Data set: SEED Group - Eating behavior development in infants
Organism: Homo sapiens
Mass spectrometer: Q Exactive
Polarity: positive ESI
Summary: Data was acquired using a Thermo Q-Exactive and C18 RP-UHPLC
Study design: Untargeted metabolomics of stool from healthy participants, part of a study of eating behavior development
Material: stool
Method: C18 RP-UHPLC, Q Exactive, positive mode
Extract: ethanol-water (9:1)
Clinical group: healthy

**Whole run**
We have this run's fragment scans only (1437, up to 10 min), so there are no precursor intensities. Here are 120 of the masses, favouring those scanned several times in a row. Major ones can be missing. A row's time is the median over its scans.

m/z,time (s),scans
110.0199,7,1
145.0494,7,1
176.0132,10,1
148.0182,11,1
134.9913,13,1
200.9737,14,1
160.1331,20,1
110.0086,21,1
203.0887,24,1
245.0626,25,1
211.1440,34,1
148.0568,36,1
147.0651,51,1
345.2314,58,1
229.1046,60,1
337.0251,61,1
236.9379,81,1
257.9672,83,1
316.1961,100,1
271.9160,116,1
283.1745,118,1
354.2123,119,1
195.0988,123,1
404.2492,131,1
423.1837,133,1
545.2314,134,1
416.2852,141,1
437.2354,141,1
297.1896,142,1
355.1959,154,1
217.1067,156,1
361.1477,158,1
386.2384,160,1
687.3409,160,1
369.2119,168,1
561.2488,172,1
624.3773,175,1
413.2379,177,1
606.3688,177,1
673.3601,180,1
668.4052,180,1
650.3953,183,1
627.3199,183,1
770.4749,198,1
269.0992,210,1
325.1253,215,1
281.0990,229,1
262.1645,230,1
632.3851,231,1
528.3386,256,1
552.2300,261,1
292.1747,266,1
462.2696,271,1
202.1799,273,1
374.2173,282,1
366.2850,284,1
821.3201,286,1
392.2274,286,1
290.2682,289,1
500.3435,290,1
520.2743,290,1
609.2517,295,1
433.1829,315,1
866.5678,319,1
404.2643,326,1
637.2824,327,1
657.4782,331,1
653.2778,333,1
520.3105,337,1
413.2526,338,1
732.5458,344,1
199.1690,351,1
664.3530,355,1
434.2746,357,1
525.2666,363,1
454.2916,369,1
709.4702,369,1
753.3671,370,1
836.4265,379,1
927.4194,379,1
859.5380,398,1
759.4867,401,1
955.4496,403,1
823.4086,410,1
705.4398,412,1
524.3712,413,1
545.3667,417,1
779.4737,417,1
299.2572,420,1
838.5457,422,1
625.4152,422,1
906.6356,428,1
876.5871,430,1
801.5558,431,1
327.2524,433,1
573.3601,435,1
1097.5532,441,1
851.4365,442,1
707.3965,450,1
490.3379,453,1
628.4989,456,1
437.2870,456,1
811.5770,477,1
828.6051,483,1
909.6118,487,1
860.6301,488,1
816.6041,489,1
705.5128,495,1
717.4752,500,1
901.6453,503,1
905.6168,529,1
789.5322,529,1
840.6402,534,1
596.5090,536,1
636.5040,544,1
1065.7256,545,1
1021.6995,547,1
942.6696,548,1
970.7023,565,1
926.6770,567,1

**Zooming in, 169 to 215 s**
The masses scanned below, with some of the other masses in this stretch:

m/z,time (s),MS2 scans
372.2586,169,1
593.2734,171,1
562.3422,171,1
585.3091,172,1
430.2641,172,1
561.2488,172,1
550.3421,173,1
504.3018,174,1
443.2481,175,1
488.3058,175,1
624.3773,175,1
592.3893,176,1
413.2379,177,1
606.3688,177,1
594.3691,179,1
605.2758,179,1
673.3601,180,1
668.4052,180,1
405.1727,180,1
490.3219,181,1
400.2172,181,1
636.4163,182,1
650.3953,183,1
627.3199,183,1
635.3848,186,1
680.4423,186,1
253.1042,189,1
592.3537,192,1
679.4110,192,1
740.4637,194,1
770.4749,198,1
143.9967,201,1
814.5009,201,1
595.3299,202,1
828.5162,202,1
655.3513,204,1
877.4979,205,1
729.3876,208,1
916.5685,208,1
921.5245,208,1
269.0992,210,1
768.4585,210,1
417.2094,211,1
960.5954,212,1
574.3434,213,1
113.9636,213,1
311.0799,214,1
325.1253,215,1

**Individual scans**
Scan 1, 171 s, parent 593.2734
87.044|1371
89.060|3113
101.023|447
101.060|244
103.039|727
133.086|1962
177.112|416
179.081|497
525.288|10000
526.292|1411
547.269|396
By mass alone: 103.039 C4H7O3+, 89.060 C4H9O2+, 87.044 C4H7O2+. Often a marker: 89.060 (polyethylene glycol unit); isomers are possible.

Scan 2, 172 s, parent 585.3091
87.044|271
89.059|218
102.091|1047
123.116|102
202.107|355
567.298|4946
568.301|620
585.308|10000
Tentative composition C24H50NaO14+. (p = 0.72). Likely class: Organooxygen compounds. This ion alone may not settle the call.
Peak formulas, by exact mass: 87.044 C4H7O2+; 89.059 C4H9O2+; 567.298 C24H48NaO13+ loss of H2O; 585.308 C24H50NaO14+ (precursor)

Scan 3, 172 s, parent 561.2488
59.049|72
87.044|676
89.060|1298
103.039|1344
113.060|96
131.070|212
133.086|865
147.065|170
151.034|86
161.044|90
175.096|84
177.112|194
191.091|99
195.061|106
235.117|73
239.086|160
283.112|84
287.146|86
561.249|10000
Formula candidates: C21H41N2O15+, score 0.52. If C21H41N2O15+: peaks explained: 287.146 C9H23N2O8+, 235.117 C10H19O6+, 195.061 C5H11N2O6+, 191.091 C8H15O5+, 177.112 C8H17O4+, 175.096 C8H15O4+, 161.044 C6H9O5+, 151.034 C3H7N2O5+, 147.065 C6H11O4+, 131.070 C6H11O3+, 113.060 C6H9O2+, 103.039 C4H7O3+, 89.060 C4H9O2+, 87.044 C4H7O2+, 59.049 C3H7O+.

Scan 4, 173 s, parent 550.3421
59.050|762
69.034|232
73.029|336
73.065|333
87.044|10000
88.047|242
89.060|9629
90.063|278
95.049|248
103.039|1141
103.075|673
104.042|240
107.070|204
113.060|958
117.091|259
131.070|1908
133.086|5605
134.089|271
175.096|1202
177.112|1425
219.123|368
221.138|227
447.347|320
Likely formula C23H48O13 ([M+NH4]+, ion C23H52NO13+). (p = 0.88).
Peak formulas, by exact mass: 59.050 C3H7O+; 87.044 C4H7O2+; 89.060 C4H9O2+; 103.039 C4H7O3+; 103.075 C5H11O2+; 113.060 C6H9O2+; 131.070 C6H11O3+; 175.096 C8H15O4+; 177.112 C8H17O4+

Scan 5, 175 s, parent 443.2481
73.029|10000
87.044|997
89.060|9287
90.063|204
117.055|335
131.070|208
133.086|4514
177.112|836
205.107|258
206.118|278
Likely formula C19H38O11 ([M+H]+, ion C19H39O11+). (p = 0.76).
Structure candidates for C19H38O11 [M+H]+, most likely first: 0.17 O=COCCOCCOCCOCCOCCOCCOCCOCCOCCO (in silico); 0.05 O=C(O)CCOCCOCCOCCOCCOCCOCCOCCOCCO; 0.78 not listed
Peak formulas, by exact mass: 73.029 C3H5O2+; 87.044 C4H7O2+; 89.060 C4H9O2+; 177.112 C8H17O4+

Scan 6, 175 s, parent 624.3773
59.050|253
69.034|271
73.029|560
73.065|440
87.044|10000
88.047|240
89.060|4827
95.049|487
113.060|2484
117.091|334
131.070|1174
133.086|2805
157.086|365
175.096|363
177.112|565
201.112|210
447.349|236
By mass alone: 131.070 C6H11O3+, 113.060 C6H9O2+, 89.060 C4H9O2+, 87.044 C4H7O2+, 73.029 C3H5O2+. Often a marker: 89.060 (polyethylene glycol unit); isomers are possible.

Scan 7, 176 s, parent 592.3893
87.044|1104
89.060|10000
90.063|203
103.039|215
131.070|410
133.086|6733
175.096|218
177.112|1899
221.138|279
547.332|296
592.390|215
Likely formula C26H54O13 ([M+NH4]+, ion C26H58NO13+). (p = 0.77).
Structure candidates for C26H54O13 [M+NH4]+, most likely first: 0.43 CCOCCOCCOCCOCCOCCOCCOCCOCCOCCOCCOCCOCCO; 0.05 OCCOCCOCCOCCOCCOCCCCOCCOCCOCCOCCOCCOCCO; 0.52 not listed
Peak formulas, by exact mass: 87.044 C4H7O2+; 89.060 C4H9O2+; 131.070 C6H11O3+; 177.112 C8H17O4+; 592.390 C26H58NO13+ (precursor)

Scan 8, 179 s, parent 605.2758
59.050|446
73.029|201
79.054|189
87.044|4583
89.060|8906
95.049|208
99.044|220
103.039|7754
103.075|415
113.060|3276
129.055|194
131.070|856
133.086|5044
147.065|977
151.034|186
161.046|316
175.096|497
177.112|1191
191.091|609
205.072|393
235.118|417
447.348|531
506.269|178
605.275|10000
Formula candidates: C23H45N2O16+, score 0.43; C35H41O9+, score 0.16. By mass alone: 147.065 C6H11O4+, 131.070 C6H11O3+, 113.060 C6H9O2+, 103.039 C4H7O3+, 89.060 C4H9O2+, 87.044 C4H7O2+, 59.050 C3H7O+. Often a marker: 89.060 (polyethylene glycol unit); isomers are possible.

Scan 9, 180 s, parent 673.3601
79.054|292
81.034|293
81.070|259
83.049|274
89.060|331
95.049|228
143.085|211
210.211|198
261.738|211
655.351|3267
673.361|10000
Formula candidates: C41H50N2NaO5+, score 0.74. The first would be C41H50N2O5 as [M+Na]+. If C41H50N2NaO5+: peaks explained: 655.351 C41H48N2NaO4+, 143.085 C11H11+, 95.049 C6H7O+, 83.049 C5H7O+, 81.070 C6H9+, 81.034 C5H5O+, 79.054 C6H7+. Neutral losses: H2O to 655.351.

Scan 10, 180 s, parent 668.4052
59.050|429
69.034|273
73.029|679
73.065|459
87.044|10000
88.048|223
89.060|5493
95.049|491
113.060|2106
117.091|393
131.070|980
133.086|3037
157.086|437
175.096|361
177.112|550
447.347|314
Tentative composition C28H62NO16+. This ion alone may not settle the call. (p = 0.76).
Peak formulas, by exact mass: 59.050 C3H7O+; 73.029 C3H5O2+; 73.065 C4H9O+; 87.044 C4H7O2+; 89.060 C4H9O2+; 95.049 C6H7O+; 113.060 C6H9O2+; 131.070 C6H11O3+; 157.086 C8H13O3+; 177.112 C8H17O4+

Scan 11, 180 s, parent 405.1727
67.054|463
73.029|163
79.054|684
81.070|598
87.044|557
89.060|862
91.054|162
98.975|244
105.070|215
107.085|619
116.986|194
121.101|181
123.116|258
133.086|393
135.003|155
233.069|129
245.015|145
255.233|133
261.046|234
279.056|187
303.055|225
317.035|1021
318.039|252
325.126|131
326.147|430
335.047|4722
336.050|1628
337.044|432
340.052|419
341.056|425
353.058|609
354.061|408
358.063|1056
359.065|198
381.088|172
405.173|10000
Tentative composition C16H30NaO10+. A better scan would help confirm this.

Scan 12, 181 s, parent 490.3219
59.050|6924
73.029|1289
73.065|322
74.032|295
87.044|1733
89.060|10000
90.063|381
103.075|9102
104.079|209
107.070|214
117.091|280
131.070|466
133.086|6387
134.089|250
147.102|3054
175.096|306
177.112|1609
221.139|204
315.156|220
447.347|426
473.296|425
[M+NH4]+ of C21H44O11, probably COCCOCCOCCOCCOCCOCCOCCOCCOCCOCCO. (p = 0.74).
Structure candidates for C21H44O11 [M+NH4]+, most likely first: 0.74 COCCOCCOCCOCCOCCOCCOCCOCCOCCOCCO; 0.26 not listed
Peak formulas, by exact mass: 59.050 C3H7O+; 73.029 C3H5O2+; 87.044 C4H7O2+; 89.060 C4H9O2+; 103.075 C5H11O2+; 131.070 C6H11O3+; 147.102 C7H15O3+; 177.112 C8H17O4+; 473.296 C21H45O11+ loss of NH3

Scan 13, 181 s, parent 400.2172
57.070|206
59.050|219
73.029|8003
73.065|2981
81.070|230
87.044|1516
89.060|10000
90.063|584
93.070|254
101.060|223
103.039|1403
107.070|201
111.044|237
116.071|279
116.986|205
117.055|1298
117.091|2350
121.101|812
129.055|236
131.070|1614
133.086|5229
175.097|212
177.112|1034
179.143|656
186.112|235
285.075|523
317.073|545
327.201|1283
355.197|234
Tentative composition C16H34NO10+. (p = 0.65).
Structure candidates for C16H30O10 [M+NH4]+, most likely first: 0.38 O=C(O)CCOCCOCCOCCOCCOCCOCCC(=O)O; 0.03 O=COCCOCCOCCOCCOCCOCCOCCOC=O (in silico); 0.59 not listed
Peak formulas, by exact mass: 73.029 C3H5O2+; 73.065 C4H9O+; 87.044 C4H7O2+; 89.060 C4H9O2+; 103.039 C4H7O3+; 117.055 C5H9O3+; 117.091 C6H13O2+; 121.101 C9H13+; 131.070 C6H11O3+; 177.112 C8H17O4+; 179.143 C12H19O+; 327.201 C14H31O8+ loss of C2H3NO2

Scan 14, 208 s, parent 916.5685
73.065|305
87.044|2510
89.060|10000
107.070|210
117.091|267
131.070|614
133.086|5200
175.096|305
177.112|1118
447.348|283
[M+NH4]+ of C40H82O21, probably OCCOCCOCCOCCOCCOCCOCCOCCOCCOCCOCCOCCOCCOCCOCCOCCOCCOCCOCCOCCO. (p = 0.77).
Structure candidates for C40H82O21 [M+NH4]+, most likely first: 0.77 OCCOCCOCCOCCOCCOCCOCCOCCOCCOCCOCCOCCOCCOCCOCCOCCOCCOCCOCCOCCO; 0.23 not listed
Peak formulas, by exact mass: 87.044 C4H7O2+; 89.060 C4H9O2+; 131.070 C6H11O3+; 177.112 C8H17O4+

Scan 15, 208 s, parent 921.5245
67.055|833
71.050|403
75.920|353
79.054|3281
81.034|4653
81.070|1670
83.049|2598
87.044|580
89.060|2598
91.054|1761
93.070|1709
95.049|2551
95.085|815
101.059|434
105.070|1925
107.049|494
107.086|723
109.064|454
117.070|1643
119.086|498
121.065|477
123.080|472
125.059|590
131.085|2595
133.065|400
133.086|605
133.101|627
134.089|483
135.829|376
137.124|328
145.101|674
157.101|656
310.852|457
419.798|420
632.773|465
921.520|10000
Elutes with scan 14, and the two masses fit one molecule, C40H82O21, as [M+NH4]+ there and [M+Na]+ here. [M+Na]+ of C40H82O21; best candidate, uncertain: OCCOCCOCCOCCOCCOCCOCCOCCOCCOCCOCCOCCOCCOCCOCCOCCOCCOCCOCCOCCO. A better scan would help confirm this. (p = 0.60).
Structure candidates for C40H82O21 [M+Na]+, most likely first: 0.60 OCCOCCOCCOCCOCCOCCOCCOCCOCCOCCOCCOCCOCCOCCOCCOCCOCCOCCOCCOCCO; 0.40 not listed
Peak formulas, by exact mass: 67.055 C5H7+; 71.050 C4H7O+; 79.054 C6H7+; 81.034 C5H5O+; 81.070 C6H9+; 83.049 C5H7O+; 87.044 C4H7O2+; 89.060 C4H9O2+; 91.054 C7H7+; 93.070 C7H9+; 95.049 C6H7O+; 95.085 C7H11+; 101.059 C5H9O2+; 105.070 C8H9+; 107.049 C7H7O+; 107.086 C8H11+; 109.064 C7H9O+; 117.070 C9H9+; 119.086 C9H11+; 121.065 C8H9O+; 123.080 C8H11O+; 125.059 C7H9O2+; 131.085 C10H11+; 133.065 C9H9O+; 145.101 C11H13+; 157.101 C12H13+; 921.520 C40H82NaO21+ (precursor)

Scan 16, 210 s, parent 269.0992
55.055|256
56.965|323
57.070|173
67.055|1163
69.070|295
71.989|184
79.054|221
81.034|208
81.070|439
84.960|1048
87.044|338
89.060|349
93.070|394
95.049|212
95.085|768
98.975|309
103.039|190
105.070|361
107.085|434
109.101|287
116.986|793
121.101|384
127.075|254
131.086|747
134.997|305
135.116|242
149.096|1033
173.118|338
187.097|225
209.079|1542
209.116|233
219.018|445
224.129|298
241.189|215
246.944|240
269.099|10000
Tentative composition C11H18NaO6+. (p = 0.79).
Structure candidates for C11H18O6 [M+Na]+, most likely first: 0.10 4,5-diacetyloxypentyl acetate, CC(=O)OCCCC(COC(C)=O)OC(C)=O; 0.90 not listed
Peak formulas, by exact mass: 55.055 C4H7+; 57.070 C4H9+; 67.055 C5H7+; 69.070 C5H9+; 79.054 C6H7+; 81.034 C5H5O+; 81.070 C6H9+; 87.044 C4H7O2+; 89.060 C4H9O2+; 93.070 C7H9+; 95.049 C6H7O+; 95.085 C7H11+; 103.039 C4H7O3+; 105.070 C8H9+; 107.085 C8H11+; 109.101 C8H13+; 121.101 C9H13+; 127.075 C7H11O2+; 131.086 C10H11+; 149.096 C10H13O+; 173.118 C9H17O3+ loss of C2HNaO3; 187.097 C9H15O4+ loss of C2H3NaO2; 209.079 C9H14NaO4+ loss of C2H4O2; 269.099 C11H18NaO6+ (precursor)

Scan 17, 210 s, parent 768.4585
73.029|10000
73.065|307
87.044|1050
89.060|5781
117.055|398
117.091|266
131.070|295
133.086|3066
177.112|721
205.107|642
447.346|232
Likely formula C33H66O18 ([M+NH4]+, ion C33H70NO18+). (p = 0.77).
Structure candidates for C33H66O18 [M+NH4]+, most likely first: 0.20 O=C(O)CCOCCOCCOCCOCCOCCOCCOCCOCCOCCOCCOCCOCCOCCOCCOCCO; 0.11 COC(=O)COCCOCCOCCOCCOCCOCCOCCOCCOCCOCCOCCOCCOCCOCCOCCO; 0.09 O=COCCOCCOCCOCCOCCOCCOCCOCCOCCOCCOCCOCCOCCOCCOCCOCCO (in silico); 0.60 not listed
Peak formulas, by exact mass: 73.029 C3H5O2+; 87.044 C4H7O2+; 89.060 C4H9O2+; 177.112 C8H17O4+; 205.107 C9H17O5+

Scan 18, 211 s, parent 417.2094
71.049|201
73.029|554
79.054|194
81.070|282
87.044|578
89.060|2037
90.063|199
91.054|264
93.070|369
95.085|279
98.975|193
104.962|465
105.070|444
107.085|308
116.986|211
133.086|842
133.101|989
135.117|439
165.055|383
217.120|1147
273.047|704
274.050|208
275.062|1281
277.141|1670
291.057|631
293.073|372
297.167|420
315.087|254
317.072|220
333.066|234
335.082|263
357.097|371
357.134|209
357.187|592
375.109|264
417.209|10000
Likely formula C18H34O9 ([M+Na]+, ion C18H34NaO9+). This ion alone may not settle the call. (p = 0.73).
Peak formulas, by exact mass: 71.049 C4H7O+; 73.029 C3H5O2+; 79.054 C6H7+; 81.070 C6H9+; 87.044 C4H7O2+; 89.060 C4H9O2+; 91.054 C7H7+; 93.070 C7H9+; 95.085 C7H11+; 105.070 C8H9+; 107.085 C8H11+; 135.117 C10H15+; 165.055 C9H9O3+; 297.167 C14H26NaO5+; 357.187 C16H30NaO7+ loss of C2H4O2; 417.209 C18H34NaO9+ (precursor)

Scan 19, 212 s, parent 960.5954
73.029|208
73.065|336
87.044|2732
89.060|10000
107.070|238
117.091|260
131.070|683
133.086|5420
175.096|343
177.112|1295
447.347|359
[M+NH4]+ of C42H86O22, probably OCCOCCOCCOCCOCCOCCOCCOCCOCCOCCOCCOCCOCCOCCOCCOCCOCCOCCOCCOCCOCCO. (p = 0.77).
Structure candidates for C42H86O22 [M+NH4]+, most likely first: 0.77 OCCOCCOCCOCCOCCOCCOCCOCCOCCOCCOCCOCCOCCOCCOCCOCCOCCOCCOCCOCCOCCO; 0.23 not listed
Peak formulas, by exact mass: 87.044 C4H7O2+; 89.060 C4H9O2+; 131.070 C6H11O3+; 177.112 C8H17O4+

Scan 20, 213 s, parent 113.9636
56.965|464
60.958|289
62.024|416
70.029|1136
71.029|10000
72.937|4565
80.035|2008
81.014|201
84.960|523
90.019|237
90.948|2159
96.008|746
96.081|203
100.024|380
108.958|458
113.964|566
No annotation.

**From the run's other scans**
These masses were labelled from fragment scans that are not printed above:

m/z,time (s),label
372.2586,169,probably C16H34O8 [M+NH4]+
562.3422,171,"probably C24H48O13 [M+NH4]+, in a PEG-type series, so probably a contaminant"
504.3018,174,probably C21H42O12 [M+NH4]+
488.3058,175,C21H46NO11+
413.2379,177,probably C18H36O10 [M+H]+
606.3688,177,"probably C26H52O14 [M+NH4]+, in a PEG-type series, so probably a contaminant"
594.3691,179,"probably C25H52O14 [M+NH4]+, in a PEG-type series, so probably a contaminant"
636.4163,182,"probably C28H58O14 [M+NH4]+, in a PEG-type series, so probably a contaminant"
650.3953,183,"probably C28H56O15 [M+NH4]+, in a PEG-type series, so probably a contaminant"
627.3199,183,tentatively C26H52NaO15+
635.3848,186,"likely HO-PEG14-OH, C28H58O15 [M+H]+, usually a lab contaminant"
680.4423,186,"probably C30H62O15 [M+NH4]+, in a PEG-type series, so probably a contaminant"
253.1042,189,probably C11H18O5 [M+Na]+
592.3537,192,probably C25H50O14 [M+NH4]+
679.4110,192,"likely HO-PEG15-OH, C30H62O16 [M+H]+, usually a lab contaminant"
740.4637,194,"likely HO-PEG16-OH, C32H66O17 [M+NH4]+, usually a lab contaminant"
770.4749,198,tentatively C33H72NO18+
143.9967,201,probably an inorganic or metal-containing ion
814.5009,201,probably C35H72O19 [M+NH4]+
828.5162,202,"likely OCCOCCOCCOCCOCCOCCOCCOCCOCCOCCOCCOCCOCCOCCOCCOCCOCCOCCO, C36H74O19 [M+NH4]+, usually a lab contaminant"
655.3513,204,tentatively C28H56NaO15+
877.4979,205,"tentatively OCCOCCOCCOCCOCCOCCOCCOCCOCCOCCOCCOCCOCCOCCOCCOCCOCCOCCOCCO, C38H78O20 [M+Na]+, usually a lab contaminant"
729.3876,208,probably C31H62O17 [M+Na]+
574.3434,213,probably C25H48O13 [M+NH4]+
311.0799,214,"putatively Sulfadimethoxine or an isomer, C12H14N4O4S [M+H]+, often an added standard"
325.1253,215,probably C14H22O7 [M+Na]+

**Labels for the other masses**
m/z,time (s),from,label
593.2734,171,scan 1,unknown
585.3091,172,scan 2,tentatively C24H50NaO14+
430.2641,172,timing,probably [M+NH4]+ of the molecule that gives 413.2379 (C18H36O10)
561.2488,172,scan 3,unknown
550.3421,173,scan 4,"probably C23H48O13 [M+NH4]+, in a PEG-type series, so probably a contaminant"
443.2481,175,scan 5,"probably C19H38O11 [M+H]+, in a PEG-type series, so probably a contaminant"
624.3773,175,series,"probably an ethoxylated polymer, in a series with steps of C2H4O"
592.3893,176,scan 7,"probably C26H54O13 [M+NH4]+, in a PEG-type series, so probably a contaminant"
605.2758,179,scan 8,unknown
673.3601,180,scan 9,unknown
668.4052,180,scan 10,"tentatively C28H62NO16+, in a PEG-type series, so probably a contaminant"
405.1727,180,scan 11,tentatively C16H30NaO10+
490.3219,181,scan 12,"likely COCCOCCOCCOCCOCCOCCOCCOCCOCCOCCO, C21H44O11 [M+NH4]+, usually a lab contaminant"
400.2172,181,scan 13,tentatively C16H34NO10+
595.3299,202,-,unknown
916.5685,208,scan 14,"likely OCCOCCOCCOCCOCCOCCOCCOCCOCCOCCOCCOCCOCCOCCOCCOCCOCCOCCOCCOCCO, C40H82O21 [M+NH4]+, usually a lab contaminant"
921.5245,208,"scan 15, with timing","probably [M+Na]+ of the molecule that gives 916.5685 (C40H82O21), usually a lab contaminant"
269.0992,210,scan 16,tentatively C11H18NaO6+
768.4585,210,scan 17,probably C33H66O18 [M+NH4]+
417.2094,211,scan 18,probably C18H34O9 [M+Na]+
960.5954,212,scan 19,"likely OCCOCCOCCOCCOCCOCCOCCOCCOCCOCCOCCOCCOCCOCCOCCOCCOCCOCCOCCOCCOCCO, C42H86O22 [M+NH4]+, usually a lab contaminant"
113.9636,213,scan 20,unknown

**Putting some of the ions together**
- At 177 s, 2 masses probably come from one molecule, C18H36O10: 413.2379 [M+H]+ and 430.2641 [M+NH4]+.
- At 208 s, 2 masses probably come from one molecule, likely OCCOCCOCCOCCOCCOCCOCCOCCOCCOCCOCCOCCOCCOCCOCCOCCOCCOCCOCCOCCO (C40H82O21), usually a lab contaminant: 916.5685 [M+NH4]+ and 921.5245 [M+Na]+.